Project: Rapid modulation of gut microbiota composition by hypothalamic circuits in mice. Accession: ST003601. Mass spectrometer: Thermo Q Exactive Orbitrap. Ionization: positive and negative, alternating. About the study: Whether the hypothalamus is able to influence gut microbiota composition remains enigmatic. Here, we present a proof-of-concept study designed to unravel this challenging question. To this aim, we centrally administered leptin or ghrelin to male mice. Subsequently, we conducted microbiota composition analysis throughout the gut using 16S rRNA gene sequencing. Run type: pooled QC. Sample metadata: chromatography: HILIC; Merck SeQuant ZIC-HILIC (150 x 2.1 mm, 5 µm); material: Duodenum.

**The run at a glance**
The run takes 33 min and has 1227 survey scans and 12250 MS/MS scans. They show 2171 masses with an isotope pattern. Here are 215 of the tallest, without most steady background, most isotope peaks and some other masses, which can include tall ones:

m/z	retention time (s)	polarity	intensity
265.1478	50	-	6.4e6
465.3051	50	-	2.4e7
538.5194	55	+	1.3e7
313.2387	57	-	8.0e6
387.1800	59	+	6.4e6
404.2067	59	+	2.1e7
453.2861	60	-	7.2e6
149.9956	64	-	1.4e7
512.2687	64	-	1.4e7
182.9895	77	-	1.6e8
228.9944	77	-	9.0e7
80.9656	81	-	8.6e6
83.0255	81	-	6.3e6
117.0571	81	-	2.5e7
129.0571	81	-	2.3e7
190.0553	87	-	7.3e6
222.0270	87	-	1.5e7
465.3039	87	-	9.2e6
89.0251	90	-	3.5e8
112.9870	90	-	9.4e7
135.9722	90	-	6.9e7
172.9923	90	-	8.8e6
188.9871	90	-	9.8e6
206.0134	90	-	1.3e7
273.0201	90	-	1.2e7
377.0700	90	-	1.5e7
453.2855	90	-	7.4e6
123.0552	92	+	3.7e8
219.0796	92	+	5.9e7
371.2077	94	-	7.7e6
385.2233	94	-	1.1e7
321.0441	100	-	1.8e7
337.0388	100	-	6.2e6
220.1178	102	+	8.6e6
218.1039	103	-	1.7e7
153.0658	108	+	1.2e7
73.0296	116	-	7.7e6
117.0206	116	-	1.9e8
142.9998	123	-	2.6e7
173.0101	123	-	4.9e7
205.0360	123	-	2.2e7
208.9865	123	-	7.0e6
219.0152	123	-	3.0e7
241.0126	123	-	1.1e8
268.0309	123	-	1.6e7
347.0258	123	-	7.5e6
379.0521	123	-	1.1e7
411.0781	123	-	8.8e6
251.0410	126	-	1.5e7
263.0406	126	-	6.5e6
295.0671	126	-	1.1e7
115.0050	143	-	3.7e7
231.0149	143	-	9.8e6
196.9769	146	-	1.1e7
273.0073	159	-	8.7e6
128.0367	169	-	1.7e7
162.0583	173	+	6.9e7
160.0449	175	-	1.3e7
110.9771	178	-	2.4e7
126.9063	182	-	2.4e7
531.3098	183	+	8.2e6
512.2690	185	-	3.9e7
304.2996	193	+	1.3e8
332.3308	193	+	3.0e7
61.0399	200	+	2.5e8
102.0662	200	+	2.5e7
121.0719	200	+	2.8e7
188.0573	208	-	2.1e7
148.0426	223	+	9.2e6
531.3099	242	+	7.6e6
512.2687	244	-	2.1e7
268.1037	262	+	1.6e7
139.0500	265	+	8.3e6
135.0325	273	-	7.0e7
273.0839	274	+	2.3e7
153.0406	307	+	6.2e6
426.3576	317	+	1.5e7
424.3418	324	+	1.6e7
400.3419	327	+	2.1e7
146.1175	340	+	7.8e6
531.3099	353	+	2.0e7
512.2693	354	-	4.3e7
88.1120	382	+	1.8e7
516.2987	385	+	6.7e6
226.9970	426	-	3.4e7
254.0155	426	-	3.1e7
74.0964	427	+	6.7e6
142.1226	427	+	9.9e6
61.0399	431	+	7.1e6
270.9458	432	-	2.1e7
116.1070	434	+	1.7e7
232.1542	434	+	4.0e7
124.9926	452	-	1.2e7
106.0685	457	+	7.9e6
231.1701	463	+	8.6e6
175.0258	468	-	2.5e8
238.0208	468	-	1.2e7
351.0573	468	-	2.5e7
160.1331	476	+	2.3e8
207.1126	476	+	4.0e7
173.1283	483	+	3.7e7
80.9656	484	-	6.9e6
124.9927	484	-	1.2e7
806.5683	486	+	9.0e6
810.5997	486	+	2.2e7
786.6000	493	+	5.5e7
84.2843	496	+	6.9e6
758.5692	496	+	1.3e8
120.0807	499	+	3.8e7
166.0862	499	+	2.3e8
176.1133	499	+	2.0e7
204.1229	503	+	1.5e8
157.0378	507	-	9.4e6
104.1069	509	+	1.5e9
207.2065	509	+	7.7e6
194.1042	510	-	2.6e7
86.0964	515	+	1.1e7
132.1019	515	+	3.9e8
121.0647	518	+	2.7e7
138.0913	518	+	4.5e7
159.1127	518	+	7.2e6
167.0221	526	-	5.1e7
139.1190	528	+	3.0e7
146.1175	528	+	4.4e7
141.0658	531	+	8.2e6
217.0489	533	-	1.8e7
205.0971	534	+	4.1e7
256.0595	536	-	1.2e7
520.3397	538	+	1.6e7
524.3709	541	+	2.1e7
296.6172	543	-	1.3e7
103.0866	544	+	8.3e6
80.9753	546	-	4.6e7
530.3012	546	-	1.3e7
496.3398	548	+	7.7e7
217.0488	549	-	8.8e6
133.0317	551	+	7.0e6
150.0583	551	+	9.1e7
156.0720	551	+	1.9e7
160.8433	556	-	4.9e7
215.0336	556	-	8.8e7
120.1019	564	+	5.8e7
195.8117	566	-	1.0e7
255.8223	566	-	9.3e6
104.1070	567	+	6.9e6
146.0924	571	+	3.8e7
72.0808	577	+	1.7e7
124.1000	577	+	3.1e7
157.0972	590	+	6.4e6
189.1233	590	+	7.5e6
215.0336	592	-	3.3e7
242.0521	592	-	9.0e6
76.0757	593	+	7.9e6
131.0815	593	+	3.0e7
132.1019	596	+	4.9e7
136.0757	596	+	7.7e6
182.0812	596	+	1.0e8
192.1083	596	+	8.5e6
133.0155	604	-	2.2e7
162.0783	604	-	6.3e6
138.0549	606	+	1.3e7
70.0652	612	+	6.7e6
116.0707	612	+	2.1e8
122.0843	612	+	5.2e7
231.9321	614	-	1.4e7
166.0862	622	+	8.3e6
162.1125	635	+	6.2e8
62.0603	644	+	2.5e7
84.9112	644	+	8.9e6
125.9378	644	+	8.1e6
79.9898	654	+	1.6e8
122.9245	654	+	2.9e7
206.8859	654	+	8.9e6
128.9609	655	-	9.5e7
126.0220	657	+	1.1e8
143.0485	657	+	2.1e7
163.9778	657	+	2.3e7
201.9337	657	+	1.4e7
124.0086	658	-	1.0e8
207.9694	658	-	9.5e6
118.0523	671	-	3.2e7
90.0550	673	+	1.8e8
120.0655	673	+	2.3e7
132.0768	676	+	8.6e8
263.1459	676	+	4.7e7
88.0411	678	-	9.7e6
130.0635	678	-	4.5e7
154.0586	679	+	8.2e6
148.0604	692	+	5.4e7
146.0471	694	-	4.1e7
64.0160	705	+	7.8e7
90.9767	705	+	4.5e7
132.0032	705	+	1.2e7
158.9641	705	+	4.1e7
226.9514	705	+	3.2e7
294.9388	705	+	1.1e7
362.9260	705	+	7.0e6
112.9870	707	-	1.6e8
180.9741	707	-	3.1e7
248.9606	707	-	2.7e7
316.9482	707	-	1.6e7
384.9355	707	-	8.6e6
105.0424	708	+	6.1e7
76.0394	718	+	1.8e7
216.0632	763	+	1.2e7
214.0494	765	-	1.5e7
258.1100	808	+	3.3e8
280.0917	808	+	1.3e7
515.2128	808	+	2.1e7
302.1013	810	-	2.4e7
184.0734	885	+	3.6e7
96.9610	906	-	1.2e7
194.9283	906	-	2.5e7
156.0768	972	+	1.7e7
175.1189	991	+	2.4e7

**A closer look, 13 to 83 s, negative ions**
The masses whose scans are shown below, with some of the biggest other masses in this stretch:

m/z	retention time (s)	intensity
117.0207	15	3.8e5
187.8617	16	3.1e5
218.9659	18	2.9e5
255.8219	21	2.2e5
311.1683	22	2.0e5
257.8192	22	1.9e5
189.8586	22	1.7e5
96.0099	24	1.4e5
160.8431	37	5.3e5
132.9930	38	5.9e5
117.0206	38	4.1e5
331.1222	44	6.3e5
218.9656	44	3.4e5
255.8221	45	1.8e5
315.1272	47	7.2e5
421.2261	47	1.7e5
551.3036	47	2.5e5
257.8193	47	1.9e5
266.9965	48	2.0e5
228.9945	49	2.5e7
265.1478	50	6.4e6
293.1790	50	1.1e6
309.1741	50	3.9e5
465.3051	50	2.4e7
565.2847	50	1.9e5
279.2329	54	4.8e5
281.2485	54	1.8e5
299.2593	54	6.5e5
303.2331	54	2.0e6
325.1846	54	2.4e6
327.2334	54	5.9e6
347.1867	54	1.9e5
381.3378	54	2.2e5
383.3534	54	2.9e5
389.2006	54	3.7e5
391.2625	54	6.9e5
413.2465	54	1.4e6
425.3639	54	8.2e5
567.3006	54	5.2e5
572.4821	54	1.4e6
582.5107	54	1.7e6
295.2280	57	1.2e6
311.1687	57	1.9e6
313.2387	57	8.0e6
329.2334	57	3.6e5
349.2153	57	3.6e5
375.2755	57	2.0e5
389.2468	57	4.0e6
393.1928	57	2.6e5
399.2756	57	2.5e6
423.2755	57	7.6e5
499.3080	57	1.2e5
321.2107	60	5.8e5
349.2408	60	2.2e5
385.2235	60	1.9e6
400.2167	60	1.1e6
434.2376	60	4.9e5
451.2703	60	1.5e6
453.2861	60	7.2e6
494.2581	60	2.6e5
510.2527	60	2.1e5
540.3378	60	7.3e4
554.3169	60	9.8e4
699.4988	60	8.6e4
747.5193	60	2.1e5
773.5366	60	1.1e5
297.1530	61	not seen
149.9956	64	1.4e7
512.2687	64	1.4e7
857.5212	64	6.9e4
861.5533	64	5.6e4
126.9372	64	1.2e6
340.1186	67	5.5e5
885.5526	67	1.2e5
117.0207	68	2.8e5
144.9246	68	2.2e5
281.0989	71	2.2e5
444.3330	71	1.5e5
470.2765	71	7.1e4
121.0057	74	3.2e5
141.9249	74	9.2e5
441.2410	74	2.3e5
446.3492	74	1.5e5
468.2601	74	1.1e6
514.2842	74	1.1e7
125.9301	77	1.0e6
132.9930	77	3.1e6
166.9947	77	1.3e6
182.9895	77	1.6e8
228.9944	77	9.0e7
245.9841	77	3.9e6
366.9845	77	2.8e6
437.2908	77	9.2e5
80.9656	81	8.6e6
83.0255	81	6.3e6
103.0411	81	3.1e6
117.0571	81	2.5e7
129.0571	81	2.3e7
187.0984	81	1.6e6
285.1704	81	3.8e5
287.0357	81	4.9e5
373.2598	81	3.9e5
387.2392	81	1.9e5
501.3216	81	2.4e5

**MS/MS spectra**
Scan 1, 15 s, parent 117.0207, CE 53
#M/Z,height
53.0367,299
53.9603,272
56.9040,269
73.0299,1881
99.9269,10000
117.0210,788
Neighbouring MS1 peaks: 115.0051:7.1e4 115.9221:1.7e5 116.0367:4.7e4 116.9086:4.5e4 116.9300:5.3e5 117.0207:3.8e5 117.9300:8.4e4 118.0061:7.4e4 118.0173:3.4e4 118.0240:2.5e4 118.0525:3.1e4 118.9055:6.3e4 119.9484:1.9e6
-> Reads as inorganic or metal-containing ion. The spectrum may be mixed.

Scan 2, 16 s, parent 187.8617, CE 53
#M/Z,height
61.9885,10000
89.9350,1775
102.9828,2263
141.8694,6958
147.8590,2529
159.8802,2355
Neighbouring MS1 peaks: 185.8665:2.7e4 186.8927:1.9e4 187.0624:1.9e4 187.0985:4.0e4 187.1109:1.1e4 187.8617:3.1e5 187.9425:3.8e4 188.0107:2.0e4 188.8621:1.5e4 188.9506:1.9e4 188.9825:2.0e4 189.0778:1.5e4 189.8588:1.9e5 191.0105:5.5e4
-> Reads as inorganic or metal-containing ion.

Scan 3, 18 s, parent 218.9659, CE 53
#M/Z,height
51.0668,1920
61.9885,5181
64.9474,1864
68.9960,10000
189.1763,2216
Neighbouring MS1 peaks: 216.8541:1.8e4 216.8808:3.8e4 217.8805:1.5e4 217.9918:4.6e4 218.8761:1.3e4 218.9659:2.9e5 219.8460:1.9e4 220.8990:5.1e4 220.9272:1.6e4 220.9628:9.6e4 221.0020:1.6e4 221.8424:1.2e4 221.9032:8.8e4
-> Best ion formula, uncertain: C3H2ClF6O2-. This scan alone may not settle the call. Much of the strong signal is not assigned to this ion.

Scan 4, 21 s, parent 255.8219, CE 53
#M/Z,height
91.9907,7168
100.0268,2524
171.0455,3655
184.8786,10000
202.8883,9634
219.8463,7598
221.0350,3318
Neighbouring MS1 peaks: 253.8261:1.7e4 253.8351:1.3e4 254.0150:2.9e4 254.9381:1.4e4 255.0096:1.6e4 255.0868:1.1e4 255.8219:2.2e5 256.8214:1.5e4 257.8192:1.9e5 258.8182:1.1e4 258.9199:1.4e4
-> Reads as inorganic or metal-containing ion.

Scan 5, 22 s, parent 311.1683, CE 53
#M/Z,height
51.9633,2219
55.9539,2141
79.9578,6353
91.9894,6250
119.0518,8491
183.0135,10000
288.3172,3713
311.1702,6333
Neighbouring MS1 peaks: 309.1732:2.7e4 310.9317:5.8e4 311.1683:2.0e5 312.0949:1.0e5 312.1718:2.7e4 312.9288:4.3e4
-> Composition C17H27O3S-; not identified further. This scan alone may not settle the call.

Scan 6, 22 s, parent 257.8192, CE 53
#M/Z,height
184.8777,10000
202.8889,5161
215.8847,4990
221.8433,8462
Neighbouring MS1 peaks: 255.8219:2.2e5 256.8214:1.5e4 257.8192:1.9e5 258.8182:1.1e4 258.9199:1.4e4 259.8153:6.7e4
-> Reads as inorganic or metal-containing ion.

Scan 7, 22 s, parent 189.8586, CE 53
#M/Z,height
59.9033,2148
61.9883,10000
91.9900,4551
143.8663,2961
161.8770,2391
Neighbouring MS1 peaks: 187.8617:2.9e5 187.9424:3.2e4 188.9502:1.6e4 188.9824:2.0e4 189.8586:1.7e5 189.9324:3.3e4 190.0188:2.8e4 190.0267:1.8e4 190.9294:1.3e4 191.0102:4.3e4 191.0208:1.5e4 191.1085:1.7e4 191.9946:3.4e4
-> Reads as inorganic or metal-containing ion. This scan alone may not settle the call.

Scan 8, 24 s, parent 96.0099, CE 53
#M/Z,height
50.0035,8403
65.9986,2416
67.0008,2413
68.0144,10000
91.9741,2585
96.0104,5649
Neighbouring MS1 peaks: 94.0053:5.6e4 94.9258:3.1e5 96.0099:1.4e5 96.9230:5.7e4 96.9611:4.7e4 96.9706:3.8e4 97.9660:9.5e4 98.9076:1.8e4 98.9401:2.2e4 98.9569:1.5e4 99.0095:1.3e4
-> Neutral losses: CO to 68.0144, CH2O to 65.9986, CH2O2 to 50.0035. No formula scored well. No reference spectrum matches.

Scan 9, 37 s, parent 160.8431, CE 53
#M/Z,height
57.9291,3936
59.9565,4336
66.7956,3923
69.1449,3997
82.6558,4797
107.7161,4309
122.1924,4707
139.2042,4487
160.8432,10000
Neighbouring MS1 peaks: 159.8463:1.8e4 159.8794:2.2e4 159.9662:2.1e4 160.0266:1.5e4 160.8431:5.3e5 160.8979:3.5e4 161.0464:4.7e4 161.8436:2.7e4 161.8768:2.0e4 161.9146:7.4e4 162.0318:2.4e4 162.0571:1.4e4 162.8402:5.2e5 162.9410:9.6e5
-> Reads as inorganic or metal-containing ion. This scan alone may not settle the call.

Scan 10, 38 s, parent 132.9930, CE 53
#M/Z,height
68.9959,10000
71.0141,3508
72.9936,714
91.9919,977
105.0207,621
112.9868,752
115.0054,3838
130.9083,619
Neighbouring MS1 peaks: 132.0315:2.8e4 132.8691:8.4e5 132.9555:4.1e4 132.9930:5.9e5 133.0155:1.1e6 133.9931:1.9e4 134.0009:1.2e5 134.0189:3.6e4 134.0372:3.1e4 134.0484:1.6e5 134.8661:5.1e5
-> No formula scored well. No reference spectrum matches. The spectrum may be mixed.

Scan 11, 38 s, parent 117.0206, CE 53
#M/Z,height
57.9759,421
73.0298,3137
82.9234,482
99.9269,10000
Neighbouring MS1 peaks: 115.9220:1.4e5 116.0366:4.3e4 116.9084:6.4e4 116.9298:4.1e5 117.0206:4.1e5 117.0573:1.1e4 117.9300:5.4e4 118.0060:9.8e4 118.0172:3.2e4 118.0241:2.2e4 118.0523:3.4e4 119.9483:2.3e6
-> Reads as inorganic or metal-containing ion. The spectrum may be mixed.

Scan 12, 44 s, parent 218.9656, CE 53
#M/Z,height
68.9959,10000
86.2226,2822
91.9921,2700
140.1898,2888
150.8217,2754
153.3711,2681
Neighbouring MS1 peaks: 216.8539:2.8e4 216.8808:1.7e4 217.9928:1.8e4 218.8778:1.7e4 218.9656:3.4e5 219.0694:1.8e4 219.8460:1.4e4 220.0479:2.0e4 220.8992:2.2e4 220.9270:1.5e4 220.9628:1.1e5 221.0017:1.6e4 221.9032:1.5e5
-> Best ion formula, uncertain: C3H2ClF6O2-. This scan alone may not settle the call. Much of the strong signal is not assigned to this ion.

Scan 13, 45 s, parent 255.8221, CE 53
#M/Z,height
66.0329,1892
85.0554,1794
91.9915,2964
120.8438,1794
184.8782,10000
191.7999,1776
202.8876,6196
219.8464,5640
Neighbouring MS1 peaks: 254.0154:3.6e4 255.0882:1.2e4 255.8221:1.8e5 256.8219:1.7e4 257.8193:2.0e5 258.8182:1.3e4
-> Reads as inorganic or metal-containing ion.

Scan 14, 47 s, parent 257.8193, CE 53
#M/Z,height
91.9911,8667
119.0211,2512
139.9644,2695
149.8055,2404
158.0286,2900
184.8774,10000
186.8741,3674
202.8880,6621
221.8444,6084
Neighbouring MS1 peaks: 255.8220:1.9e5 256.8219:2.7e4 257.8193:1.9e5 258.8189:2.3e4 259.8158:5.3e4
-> Reads as inorganic or metal-containing ion.

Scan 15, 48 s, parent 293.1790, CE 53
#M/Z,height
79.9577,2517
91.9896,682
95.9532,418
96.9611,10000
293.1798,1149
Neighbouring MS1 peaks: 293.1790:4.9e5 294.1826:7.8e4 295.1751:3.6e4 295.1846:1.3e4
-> Tentatively Myristyl sulfate, CCCCCCCCCCCCCCOS(=O)(=O)O or a related isomer (C14H30O4S, [M-H]-). Class: Organic sulfuric acids and derivatives. This scan alone may not settle the call.
Chance of each structure for C14H30O4S [M-H]-: Myristyl sulfate, CCCCCCCCCCCCCCOS(=O)(=O)O 42%; sodium-tetradecyl-sulfate, CCCCC(CC)CCC(CC(C)C)OS(=O)(=O)O 13%; 7-methyltridecyl hydrogen sulfate, CCCCCCC(C)CCCCCCOS(=O)(=O)O 6%; 5-methyltridecyl hydrogen sulfate, CCCCCCCCC(C)CCCCOS(=O)(=O)O 4%; 6-methyltridecyl hydrogen sulfate, CCCCCCCC(C)CCCCCOS(=O)(=O)O 4%; something else 31%
Fragment ions: 293.1798: C14H29O4S- (precursor); 96.9611: HO4S-

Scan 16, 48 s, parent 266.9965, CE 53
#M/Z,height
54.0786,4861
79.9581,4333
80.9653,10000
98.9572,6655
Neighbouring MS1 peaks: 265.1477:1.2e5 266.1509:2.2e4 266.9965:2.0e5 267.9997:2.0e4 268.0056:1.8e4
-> Best ion formula, uncertain: C11H7O6S-.
Fragment ions: 80.9653: HO3S-

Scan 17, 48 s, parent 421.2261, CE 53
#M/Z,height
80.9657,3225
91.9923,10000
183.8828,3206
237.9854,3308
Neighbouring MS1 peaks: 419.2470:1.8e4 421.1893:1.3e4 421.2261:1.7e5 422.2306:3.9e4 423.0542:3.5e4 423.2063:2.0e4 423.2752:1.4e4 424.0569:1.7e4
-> Best ion formula, uncertain: C20H37O7S-. This scan alone may not settle the call.

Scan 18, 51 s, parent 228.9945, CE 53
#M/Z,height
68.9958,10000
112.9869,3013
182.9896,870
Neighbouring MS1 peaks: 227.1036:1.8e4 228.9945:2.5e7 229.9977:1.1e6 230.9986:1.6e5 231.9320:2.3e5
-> Best ion formula, uncertain: C4H3F6O4-.
Fragment ions: 182.9896: C3HF6O2- (loss of CH2O2); 68.9958: CF3-

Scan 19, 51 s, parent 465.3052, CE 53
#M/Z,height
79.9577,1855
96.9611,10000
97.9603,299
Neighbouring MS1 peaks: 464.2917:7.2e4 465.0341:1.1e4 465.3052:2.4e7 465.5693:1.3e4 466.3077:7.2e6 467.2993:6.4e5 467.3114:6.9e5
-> Likely cholesterol sulfate, CC(C)CCCC(C)C1CCC2C3CC=C4CC(OS(=O)(=O)O)CCC4(C)C3CCC12C or a close isomer (C27H46O4S, [M-H]-). Class: Steroids and steroid derivatives. This scan alone may not settle the call.
Chance of each structure for C27H46O4S [M-H]-: cholesterol sulfate, CC(C)CCCC(C)C1CCC2C3CC=C4CC(OS(=O)(=O)O)CCC4(C)C3CCC12C 46%; something else 54%
Fragment ions: 96.9611: HO4S-

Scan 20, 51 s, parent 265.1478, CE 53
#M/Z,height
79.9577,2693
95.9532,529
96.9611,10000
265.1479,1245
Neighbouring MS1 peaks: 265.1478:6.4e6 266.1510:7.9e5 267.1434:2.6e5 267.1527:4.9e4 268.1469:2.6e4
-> Reads as inorganic or metal-containing ion. This scan alone may not settle the call.

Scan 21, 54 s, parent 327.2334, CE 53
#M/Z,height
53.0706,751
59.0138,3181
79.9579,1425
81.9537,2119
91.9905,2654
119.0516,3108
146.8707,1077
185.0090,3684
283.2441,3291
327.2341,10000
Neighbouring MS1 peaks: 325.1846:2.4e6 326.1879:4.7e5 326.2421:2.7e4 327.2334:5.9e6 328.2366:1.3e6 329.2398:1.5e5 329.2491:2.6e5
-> Neutral losses: CO2 to 283.2441. No formula scored well. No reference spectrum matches.

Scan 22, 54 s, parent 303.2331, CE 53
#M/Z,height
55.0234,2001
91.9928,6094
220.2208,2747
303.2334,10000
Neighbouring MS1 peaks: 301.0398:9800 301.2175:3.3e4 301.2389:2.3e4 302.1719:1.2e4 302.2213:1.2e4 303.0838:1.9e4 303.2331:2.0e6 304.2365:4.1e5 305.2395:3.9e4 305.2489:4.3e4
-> Best ion formula, uncertain: C20H31O2-. This scan alone may not settle the call.

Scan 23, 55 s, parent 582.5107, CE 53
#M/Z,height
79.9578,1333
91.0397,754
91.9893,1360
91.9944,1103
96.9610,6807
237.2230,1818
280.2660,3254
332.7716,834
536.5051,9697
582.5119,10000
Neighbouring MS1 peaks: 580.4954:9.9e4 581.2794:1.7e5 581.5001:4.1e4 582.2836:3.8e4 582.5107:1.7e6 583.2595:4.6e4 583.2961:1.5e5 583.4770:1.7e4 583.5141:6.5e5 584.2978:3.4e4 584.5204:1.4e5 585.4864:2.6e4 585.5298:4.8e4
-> Composition C35H68NO5-; not identified further.

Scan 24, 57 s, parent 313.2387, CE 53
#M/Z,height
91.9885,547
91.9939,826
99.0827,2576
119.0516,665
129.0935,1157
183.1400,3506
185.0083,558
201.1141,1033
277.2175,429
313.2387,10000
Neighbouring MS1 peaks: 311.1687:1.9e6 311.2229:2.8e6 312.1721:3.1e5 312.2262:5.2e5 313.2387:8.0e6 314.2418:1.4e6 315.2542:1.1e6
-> Composition C18H33O4-; not identified further.

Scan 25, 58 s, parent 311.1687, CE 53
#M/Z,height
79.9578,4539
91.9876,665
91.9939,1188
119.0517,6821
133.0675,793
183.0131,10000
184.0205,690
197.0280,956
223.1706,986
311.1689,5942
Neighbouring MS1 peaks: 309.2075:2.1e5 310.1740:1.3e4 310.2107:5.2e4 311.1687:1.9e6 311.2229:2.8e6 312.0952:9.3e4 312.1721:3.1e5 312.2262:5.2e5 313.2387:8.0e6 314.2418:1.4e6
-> Ion C17H27O3S-, likely [M-H]- of C17H28O3S; structure open. Class: Benzene and substituted derivatives. The spectrum may be mixed.
Chance of each structure for C17H28O3S [M-H]-: 4-undecan-3-ylbenzenesulfonic acid, CCCCCCCCC(CC)c1ccc(S(=O)(=O)O)cc1 10%; C11-LAS, CCCCCCC(CCCC)c1ccc(S(=O)(=O)O)cc1 7%; 4-undecan-6-ylbenzenesulfonic acid, CCCCCC(CCCCC)c1ccc(S(=O)(=O)O)cc1 5%; 4-undecan-2-ylbenzenesulfonic acid, CCCCCCCCCC(C)c1ccc(S(=O)(=O)O)cc1 4%; something else 74%
Fragment ions: 311.1689: C17H27O3S- (precursor); 223.1706: C14H23O2- (loss of C3H4OS); 197.0280: C9H9O3S-; 183.0131: C8H7O3S-

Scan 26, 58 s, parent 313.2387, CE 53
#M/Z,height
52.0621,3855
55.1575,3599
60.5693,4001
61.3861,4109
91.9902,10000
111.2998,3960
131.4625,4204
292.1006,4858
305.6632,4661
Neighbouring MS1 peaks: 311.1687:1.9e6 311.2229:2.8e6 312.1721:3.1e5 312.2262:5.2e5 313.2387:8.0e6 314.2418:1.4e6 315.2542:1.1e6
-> Best ion formula, uncertain: C18H33O4-. Much of the strong signal is not assigned to this ion.

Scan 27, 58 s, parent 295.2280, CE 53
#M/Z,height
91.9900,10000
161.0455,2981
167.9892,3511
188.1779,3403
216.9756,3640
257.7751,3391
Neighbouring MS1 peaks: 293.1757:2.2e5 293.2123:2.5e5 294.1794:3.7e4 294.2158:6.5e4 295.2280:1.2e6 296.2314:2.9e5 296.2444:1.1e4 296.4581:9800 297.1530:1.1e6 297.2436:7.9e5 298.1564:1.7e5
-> Best ion formula, uncertain: C18H31O3-. Much of the strong signal is not assigned to this ion.

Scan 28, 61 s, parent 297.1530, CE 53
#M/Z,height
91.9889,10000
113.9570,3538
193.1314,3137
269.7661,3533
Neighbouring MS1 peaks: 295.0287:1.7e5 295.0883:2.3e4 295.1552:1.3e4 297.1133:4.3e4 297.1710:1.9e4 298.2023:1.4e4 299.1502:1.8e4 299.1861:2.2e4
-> Composition C16H25O3S-; not identified further. This scan alone may not settle the call. Much of the strong signal is not assigned to this ion.

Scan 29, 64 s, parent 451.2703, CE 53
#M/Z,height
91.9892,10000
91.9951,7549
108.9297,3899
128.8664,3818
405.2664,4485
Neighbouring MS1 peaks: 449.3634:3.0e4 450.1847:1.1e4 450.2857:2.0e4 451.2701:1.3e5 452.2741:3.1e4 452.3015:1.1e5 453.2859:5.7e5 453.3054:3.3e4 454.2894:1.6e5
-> Best ion formula, uncertain: C25H39O7-. Much of the strong signal is not assigned to this ion.

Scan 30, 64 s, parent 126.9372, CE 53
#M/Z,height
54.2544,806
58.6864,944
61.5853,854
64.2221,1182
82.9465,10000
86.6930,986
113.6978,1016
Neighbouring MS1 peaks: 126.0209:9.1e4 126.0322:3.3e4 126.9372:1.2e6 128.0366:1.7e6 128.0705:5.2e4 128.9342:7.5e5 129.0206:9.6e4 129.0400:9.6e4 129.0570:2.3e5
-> Reads as inorganic or metal-containing ion. This scan alone may not settle the call.

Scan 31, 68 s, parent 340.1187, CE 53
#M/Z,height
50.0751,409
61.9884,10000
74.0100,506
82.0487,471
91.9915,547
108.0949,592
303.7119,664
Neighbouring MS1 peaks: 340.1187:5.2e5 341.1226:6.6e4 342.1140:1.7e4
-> Ranked ion formulas (unconfirmed): C19H18NO5-, score 0.79. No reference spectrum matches.

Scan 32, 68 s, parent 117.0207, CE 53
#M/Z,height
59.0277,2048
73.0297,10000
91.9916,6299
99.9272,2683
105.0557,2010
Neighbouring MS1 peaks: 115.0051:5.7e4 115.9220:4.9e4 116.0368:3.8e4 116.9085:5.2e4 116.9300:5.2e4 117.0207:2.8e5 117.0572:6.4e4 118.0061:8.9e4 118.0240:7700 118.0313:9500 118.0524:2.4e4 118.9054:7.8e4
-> No formula scored well. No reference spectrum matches.

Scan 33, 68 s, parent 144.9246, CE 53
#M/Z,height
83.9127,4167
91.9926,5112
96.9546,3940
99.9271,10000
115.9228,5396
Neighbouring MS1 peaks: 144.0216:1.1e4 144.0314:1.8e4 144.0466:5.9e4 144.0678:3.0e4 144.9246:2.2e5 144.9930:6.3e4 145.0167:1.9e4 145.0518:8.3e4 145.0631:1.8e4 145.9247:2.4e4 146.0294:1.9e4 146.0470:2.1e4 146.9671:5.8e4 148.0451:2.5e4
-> Reads as inorganic or metal-containing ion.

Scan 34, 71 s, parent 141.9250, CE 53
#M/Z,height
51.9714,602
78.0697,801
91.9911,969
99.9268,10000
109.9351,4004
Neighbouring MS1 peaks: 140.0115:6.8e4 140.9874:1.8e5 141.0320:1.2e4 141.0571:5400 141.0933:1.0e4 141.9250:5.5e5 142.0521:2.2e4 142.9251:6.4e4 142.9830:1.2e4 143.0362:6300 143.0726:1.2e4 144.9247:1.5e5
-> Reads as inorganic or metal-containing ion. This scan alone may not settle the call.

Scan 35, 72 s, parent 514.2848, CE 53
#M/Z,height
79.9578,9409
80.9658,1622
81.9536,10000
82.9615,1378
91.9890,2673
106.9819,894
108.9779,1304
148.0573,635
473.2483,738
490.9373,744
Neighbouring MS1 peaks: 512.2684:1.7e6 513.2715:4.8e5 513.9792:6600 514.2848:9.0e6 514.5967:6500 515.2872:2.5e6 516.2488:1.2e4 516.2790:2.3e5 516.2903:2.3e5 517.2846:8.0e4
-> Best ion formula, uncertain: C26H44NO7S-.

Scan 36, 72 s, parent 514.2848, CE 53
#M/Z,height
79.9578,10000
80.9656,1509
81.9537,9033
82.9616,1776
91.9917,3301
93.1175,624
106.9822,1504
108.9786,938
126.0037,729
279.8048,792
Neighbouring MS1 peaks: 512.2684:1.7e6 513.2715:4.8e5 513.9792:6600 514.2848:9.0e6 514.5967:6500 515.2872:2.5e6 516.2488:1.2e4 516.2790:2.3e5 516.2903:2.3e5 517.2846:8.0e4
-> Likely Taurocholic acid, CC(CCC(=O)NCCS(=O)(=O)O)C1CCC2C3C(O)CC4CC(O)CCC4(C)C3CC(O)C12C or a close isomer (C26H45NO7S, [M-H]-).

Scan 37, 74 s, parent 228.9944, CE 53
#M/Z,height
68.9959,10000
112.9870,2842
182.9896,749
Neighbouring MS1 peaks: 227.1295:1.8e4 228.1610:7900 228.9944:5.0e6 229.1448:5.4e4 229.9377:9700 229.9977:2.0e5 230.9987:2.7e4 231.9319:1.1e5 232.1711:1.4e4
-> Best ion formula, uncertain: C4H3F6O4-.
Fragment ions: 182.9896: C3HF6O2- (loss of CH2O2); 68.9959: CF3-

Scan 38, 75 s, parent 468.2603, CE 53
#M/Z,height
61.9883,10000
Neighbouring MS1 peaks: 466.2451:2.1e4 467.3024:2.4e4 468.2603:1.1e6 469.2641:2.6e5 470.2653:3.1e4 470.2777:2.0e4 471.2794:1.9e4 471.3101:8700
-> Best ion formula, uncertain: C24H38NO8-.

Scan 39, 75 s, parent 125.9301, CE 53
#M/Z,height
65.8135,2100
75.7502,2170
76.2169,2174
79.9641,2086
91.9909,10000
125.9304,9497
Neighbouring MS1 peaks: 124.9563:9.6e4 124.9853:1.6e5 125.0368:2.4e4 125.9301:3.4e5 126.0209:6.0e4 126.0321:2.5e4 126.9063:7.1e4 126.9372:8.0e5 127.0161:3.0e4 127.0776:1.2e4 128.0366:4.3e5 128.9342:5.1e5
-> Reads as inorganic or metal-containing ion. This scan alone may not settle the call.

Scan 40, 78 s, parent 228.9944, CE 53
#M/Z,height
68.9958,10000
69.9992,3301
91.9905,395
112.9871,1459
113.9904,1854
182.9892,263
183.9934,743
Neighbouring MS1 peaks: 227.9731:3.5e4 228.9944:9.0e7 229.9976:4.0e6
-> Composition C4H3F6O4-; not identified further. Class: Organooxygen compounds. This scan alone may not settle the call.
Fragment ions: 68.9958: CF3-

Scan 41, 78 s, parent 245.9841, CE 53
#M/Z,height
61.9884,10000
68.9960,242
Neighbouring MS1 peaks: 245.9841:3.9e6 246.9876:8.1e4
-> Ranked ion formulas (unconfirmed): C4H9NO7PS-, score 0.21. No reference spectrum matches.

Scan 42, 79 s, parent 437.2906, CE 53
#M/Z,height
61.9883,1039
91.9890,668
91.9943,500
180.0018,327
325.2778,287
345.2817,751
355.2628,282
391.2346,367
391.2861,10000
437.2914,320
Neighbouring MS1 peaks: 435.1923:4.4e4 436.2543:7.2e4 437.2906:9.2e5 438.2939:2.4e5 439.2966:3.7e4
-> Composition C25H41O6-; not identified further. This scan alone may not settle the call.
Fragment ions: 437.2914: C25H41O6- (precursor); 391.2861: C24H39O4- (loss of CH2O2)

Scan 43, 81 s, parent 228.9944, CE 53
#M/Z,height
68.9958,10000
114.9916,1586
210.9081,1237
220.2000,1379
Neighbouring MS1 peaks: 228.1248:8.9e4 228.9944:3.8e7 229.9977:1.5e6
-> Composition C4H3F6O4-; not identified further. Class: Organooxygen compounds. This scan alone may not settle the call.
Fragment ions: 68.9958: CF3-

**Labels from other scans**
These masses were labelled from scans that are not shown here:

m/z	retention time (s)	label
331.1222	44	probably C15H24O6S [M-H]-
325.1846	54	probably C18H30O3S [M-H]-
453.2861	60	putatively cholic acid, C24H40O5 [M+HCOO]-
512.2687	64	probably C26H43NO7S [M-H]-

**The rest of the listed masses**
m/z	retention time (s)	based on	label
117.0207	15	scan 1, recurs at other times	probably an inorganic or metal-containing ion (perhaps background, or a peak's tail)
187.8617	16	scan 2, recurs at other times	probably an inorganic or metal-containing ion (perhaps background, or a peak's tail)
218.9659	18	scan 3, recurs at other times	tentatively C3H2ClF6O2- (the spectrum may be mixed) (perhaps background, or a peak's tail)
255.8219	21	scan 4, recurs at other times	probably an inorganic or metal-containing ion (perhaps background, or a peak's tail)
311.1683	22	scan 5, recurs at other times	probably C17H27O3S- (perhaps background, or a peak's tail)
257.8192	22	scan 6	probably an inorganic or metal-containing ion
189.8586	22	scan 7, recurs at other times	probably an inorganic or metal-containing ion (perhaps background, or a peak's tail)
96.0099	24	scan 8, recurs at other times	not assigned (perhaps background, or a peak's tail)
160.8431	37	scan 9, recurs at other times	probably an inorganic or metal-containing ion (perhaps background, or a peak's tail)
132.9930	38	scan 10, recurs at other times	not assigned (perhaps background, or a peak's tail)
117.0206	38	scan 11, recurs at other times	probably an inorganic or metal-containing ion (perhaps background, or a peak's tail)
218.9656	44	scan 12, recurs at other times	tentatively C3H2ClF6O2- (the spectrum may be mixed) (perhaps background, or a peak's tail)
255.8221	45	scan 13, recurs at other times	probably an inorganic or metal-containing ion (perhaps background, or a peak's tail)
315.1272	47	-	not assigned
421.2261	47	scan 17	tentatively C20H37O7S-
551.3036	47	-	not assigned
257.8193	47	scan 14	probably an inorganic or metal-containing ion
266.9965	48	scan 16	tentatively C11H7O6S-
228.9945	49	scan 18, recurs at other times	tentatively C4H3F6O4- (perhaps background, or a peak's tail)
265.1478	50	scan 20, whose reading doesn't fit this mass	not assigned
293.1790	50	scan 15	tentatively Myristyl sulfate or an isomer, C14H30O4S [M-H]-, usually a lab contaminant
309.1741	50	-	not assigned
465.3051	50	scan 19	likely cholesterol sulfate or an isomer, C27H46O4S [M-H]-
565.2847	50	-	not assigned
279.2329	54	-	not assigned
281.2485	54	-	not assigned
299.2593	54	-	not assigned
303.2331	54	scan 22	tentatively C20H31O2-
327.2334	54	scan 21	not assigned
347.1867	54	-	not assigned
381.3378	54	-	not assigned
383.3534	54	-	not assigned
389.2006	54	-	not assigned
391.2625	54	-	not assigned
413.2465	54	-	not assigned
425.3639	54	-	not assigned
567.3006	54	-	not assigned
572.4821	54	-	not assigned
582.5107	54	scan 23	probably C35H68NO5-
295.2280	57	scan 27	tentatively C18H31O3- (the spectrum may be mixed)
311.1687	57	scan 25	probably C17H28O3S [M-H]- (the spectrum may be mixed)
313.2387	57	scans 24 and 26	probably C18H33O4-
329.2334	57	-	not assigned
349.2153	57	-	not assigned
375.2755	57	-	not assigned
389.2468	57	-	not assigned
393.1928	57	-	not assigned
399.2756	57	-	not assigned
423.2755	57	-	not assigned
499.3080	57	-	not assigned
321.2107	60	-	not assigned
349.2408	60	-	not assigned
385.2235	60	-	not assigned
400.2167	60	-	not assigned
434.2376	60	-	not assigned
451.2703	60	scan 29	tentatively C25H39O7- (the spectrum may be mixed)
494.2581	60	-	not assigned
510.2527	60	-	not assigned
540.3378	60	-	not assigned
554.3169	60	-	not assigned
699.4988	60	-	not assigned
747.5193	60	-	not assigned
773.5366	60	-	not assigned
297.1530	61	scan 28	probably C16H25O3S- (the spectrum may be mixed) (not in the survey scan, so doubtful)
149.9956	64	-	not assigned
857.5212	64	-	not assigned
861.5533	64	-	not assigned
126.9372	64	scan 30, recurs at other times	probably an inorganic or metal-containing ion (perhaps background, or a peak's tail)
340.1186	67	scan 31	not assigned
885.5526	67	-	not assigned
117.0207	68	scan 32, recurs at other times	not assigned (perhaps background, or a peak's tail)
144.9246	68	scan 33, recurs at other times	probably an inorganic or metal-containing ion (perhaps background, or a peak's tail)
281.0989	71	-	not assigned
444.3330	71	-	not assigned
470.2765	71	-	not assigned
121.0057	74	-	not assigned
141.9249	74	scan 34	probably an inorganic or metal-containing ion
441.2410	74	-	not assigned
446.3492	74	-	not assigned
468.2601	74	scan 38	tentatively C24H38NO8-
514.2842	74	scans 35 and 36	likely Taurocholic acid or an isomer, C26H45NO7S [M-H]-
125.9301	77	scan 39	probably an inorganic or metal-containing ion
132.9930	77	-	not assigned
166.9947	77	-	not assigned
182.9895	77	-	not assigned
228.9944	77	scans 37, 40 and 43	tentatively C4H3F6O4-
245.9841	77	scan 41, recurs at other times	not assigned (perhaps background, or a peak's tail)
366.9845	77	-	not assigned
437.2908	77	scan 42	probably C25H41O6-
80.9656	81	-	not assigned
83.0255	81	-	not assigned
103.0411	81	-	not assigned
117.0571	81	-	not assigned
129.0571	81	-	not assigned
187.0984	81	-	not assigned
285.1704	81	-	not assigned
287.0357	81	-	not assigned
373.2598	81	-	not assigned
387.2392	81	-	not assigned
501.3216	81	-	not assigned